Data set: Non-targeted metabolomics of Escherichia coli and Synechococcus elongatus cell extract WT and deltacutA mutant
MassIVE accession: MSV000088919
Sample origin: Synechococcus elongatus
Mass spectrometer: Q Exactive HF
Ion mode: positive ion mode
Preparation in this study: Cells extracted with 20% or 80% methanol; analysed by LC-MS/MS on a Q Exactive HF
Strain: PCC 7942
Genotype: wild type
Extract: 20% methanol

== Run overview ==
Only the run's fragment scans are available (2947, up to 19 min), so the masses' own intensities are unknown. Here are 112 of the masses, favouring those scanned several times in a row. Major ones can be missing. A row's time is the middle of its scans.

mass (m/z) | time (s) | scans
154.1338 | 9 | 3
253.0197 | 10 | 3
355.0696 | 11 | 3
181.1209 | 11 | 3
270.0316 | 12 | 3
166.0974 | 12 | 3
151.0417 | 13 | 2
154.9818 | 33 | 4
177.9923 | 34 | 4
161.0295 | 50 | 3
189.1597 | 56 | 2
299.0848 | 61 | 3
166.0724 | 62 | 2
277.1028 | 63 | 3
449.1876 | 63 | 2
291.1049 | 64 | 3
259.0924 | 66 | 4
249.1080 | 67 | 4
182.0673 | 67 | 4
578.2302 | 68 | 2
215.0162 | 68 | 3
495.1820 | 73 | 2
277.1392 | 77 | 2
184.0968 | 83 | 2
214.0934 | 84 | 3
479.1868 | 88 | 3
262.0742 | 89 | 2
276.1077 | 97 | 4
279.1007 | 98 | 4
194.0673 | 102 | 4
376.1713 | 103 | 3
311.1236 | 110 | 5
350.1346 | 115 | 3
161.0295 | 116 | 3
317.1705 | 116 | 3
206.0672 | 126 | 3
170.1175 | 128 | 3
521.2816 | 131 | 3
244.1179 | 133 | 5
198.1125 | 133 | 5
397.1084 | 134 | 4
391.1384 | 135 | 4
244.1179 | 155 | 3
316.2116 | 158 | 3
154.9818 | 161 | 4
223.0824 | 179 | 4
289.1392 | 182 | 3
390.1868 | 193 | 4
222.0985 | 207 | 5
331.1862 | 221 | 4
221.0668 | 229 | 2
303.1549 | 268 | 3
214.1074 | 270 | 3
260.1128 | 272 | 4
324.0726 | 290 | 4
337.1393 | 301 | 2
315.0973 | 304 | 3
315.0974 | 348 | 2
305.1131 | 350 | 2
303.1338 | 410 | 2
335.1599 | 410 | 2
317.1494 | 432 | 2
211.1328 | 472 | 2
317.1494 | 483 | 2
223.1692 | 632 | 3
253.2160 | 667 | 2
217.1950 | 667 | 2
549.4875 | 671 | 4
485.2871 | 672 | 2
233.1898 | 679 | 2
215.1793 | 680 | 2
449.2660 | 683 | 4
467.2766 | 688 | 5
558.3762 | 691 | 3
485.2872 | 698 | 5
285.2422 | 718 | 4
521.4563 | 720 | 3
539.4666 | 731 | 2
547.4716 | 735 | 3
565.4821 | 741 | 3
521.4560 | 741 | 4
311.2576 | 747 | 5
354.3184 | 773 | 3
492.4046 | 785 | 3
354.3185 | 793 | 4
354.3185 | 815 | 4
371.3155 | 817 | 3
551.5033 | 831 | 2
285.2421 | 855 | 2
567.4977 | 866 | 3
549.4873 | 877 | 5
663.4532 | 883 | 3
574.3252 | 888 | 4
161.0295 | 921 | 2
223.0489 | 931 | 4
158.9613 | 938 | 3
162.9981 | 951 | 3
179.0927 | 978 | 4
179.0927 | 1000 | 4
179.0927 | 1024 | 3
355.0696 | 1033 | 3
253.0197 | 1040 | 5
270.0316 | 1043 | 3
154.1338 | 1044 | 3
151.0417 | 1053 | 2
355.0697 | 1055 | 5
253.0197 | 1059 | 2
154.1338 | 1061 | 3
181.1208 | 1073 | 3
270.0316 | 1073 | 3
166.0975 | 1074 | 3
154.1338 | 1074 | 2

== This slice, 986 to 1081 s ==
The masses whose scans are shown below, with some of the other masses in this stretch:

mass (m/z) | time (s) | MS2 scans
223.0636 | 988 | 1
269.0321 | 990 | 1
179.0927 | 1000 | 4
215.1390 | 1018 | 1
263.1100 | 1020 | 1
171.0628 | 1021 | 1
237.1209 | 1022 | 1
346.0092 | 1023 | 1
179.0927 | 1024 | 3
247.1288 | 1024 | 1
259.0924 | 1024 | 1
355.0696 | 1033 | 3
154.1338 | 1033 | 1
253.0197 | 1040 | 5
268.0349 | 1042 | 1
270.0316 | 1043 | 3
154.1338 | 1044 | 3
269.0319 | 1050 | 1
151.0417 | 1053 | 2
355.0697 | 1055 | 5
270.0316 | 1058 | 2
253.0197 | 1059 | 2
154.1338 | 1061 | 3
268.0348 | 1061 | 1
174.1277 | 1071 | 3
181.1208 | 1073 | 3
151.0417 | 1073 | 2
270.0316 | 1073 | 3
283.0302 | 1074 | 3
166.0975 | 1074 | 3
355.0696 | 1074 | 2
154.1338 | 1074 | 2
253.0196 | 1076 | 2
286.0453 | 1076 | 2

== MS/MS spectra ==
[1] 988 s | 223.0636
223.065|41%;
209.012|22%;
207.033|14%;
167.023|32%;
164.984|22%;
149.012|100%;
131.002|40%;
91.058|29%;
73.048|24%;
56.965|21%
Not annotated.

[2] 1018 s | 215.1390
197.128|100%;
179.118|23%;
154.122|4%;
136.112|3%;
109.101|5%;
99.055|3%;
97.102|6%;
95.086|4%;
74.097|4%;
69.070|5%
C10H18N2O3, seen as [M+H]+. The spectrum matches Dethiobiotin, CC1N=C(O)NC1CCCCCC(=O)O (MSI level 2).
Annotated peaks:
  197.128 C10H17N2O2+ (loss of H2O)
  179.118 C10H15N2O+ (loss of 2 H2O)
  154.122 C9H16NO+ (loss of CH3NO2)
  136.112 C9H14N+ (loss of CH5NO3)
  109.101 C8H13+
  99.055 C4H7N2O+ (*C1NC(O)=NC1C)
  95.086 C7H11+
  69.070 C5H9+

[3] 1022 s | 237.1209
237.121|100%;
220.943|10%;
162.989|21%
Appears at about the same time as scan 2, and the two masses fit one molecule, C10H18N2O3, as [M+H]+ there and [M+Na]+ here. That would make the ion C10H18N2NaO3+.

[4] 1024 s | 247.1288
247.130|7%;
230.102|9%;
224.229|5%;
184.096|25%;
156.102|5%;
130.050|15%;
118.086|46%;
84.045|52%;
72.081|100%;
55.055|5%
[M+H]+ of C10H18N2O5, probably gamma-glutamylvaline, CC(C)C(NC(=O)CCC(N)C(=O)O)C(=O)O. (p = 0.71).
Annotated peaks:
  247.130 C10H19N2O5+ (precursor)
  230.102 C10H16NO5+ (loss of NH3)
  184.096 C9H14NO3+ (loss of CH5NO2)
  156.102 C8H14NO2+ (loss of C2H5NO3)
  130.050 C5H8NO3+ (*C(=O)CCC(N)C(=O)O)
  118.086 C5H12NO2+ (*NC(C(=O)O)C(C)C)
  84.045 C4H6NO+
  72.081 C4H10N+ valine immonium
  55.055 C4H7+
Chance of each structure for C10H18N2O5 [M+H]+:
  0.71 gamma-glutamylvaline, CC(C)C(NC(=O)CCC(N)C(=O)O)C(=O)O
  0.04 2-amino-5-[[(1S)-1-carboxybutyl]amino]-5-oxopentanoic acid, CCCC(NC(=O)CCC(N)C(=O)O)C(=O)O
  0.25 not listed

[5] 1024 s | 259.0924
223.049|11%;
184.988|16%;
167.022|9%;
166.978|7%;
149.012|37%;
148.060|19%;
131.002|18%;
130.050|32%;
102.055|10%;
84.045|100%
[M+H-H2O]+ of C10H16N2O7; a weak lead is Glu-glu, NC(CCC(=O)O)C(=O)NC(CCC(=O)O)C(=O)O or something close to it. (p = 0.50). Likely class: Carboxylic acids and derivatives.
Annotated peaks:
  223.049 C10H9NO5+•
  148.060 C5H10NO4+
  130.050 C5H8NO3+
  102.055 C4H8NO2+
  84.045 C4H6NO+

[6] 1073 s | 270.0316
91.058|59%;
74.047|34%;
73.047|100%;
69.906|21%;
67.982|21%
Probably not a sample metabolite as such: aluminium adduct ion, AlC7H14NO6Cl+. A better scan would help confirm this. (p = 0.86)

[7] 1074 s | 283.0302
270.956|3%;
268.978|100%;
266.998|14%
Likely inorganic or metal-containing ion. (p = 0.80)

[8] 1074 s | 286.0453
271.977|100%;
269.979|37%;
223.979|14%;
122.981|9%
Likely inorganic or metal-containing ion. (p = 0.65)

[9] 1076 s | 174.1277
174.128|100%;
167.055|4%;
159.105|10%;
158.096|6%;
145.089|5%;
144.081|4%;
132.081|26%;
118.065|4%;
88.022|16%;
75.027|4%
[M+H]+ of C12H15N; a weak lead is 2,2,4-Trimethyl-1,2-dihydroquinoline, CC1=CC(C)(C)Nc2ccccc21 or something close to it. (p = 0.61).
Annotated peaks:
  174.128 C12H16N+ (precursor)
  159.105 C11H13N+•
  158.096 C11H12N+ (loss of CH4)
  145.089 C10H11N+•
  144.081 C10H10N+ (loss of C2H6)
  132.081 C9H10N+ (loss of C3H6)
  118.065 C8H8N+ (loss of C4H8)
Chance of each structure for C12H15N [M+H]+:
  0.46 2,2,4-Trimethyl-1,2-dihydroquinoline, CC1=CC(C)(C)Nc2ccccc21
  0.54 not listed

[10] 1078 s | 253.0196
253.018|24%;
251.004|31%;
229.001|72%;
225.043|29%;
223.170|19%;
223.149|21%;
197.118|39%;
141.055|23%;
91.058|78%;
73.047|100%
Probably not a sample metabolite as such: iron adduct ion, FeC7H17O4S+. (p = 0.92)

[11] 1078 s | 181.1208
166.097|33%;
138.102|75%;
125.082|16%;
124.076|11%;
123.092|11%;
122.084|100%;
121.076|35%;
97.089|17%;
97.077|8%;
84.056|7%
Fragments with one fitting formula: 138.102 C7H12N3+, 125.082 C5H9N4+, 124.076 C7H10NO+, 123.092 C7H11N2+, 121.076 C7H9N2+, 84.056 C3H6N3+.

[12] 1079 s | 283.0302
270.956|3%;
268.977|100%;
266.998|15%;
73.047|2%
Likely inorganic or metal-containing ion. (p = 0.80)

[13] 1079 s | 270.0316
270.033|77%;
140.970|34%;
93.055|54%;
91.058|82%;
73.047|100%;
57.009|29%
Probably not a sample metabolite as such: aluminium adduct ion, AlC7H14NO6Cl+. A better scan would help confirm this. (p = 0.86)

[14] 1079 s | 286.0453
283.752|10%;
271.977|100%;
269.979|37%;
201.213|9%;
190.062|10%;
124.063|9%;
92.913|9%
Likely inorganic or metal-containing ion. A better scan would help confirm this. (p = 0.78)

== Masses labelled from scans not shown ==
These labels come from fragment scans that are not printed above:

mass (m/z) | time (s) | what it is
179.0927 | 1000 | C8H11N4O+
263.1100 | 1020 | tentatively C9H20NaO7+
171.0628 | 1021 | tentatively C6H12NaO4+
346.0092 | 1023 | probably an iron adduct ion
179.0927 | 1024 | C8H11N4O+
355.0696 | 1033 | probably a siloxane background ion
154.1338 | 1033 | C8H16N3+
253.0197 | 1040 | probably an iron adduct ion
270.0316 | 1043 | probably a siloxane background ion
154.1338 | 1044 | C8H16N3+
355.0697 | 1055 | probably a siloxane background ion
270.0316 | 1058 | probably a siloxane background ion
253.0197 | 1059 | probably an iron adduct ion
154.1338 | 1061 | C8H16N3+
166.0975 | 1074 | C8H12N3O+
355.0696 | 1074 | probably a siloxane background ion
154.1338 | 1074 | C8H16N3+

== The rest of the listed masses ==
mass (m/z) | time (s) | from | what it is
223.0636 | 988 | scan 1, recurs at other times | unknown (perhaps background, or a peak's tail)
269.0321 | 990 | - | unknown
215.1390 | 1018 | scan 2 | putatively Dethiobiotin, C10H18N2O3 [M+H]+
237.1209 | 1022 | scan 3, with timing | probably [M+Na]+ of the molecule that gives 215.1390 (putatively Dethiobiotin)
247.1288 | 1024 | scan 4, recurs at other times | likely gamma-glutamylvaline, C10H18N2O5 [M+H]+ (perhaps background, or a peak's tail)
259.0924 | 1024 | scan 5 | tentatively Glu-glu or an isomer, C10H16N2O7 [M+H-H2O]+
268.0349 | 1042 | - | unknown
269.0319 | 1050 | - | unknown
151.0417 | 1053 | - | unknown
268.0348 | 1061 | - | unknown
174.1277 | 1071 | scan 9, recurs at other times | tentatively 2,2,4-Trimethyl-1,2-dihydroquinoline or an isomer, C12H15N [M+H]+, usually a lab contaminant (perhaps background, or a peak's tail)
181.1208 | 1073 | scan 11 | unknown
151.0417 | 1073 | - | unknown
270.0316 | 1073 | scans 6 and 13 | probably an aluminium adduct ion
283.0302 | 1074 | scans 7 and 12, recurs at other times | probably an inorganic or metal-containing ion (perhaps background, or a peak's tail)
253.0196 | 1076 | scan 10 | probably an iron adduct ion
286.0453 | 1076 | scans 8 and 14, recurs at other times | probably an inorganic or metal-containing ion (perhaps background, or a peak's tail)

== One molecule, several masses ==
- At 1018 s, 2 masses probably come from one molecule, putatively Dethiobiotin (C10H18N2O3): 215.1390 [M+H]+ and 237.1209 [M+Na]+.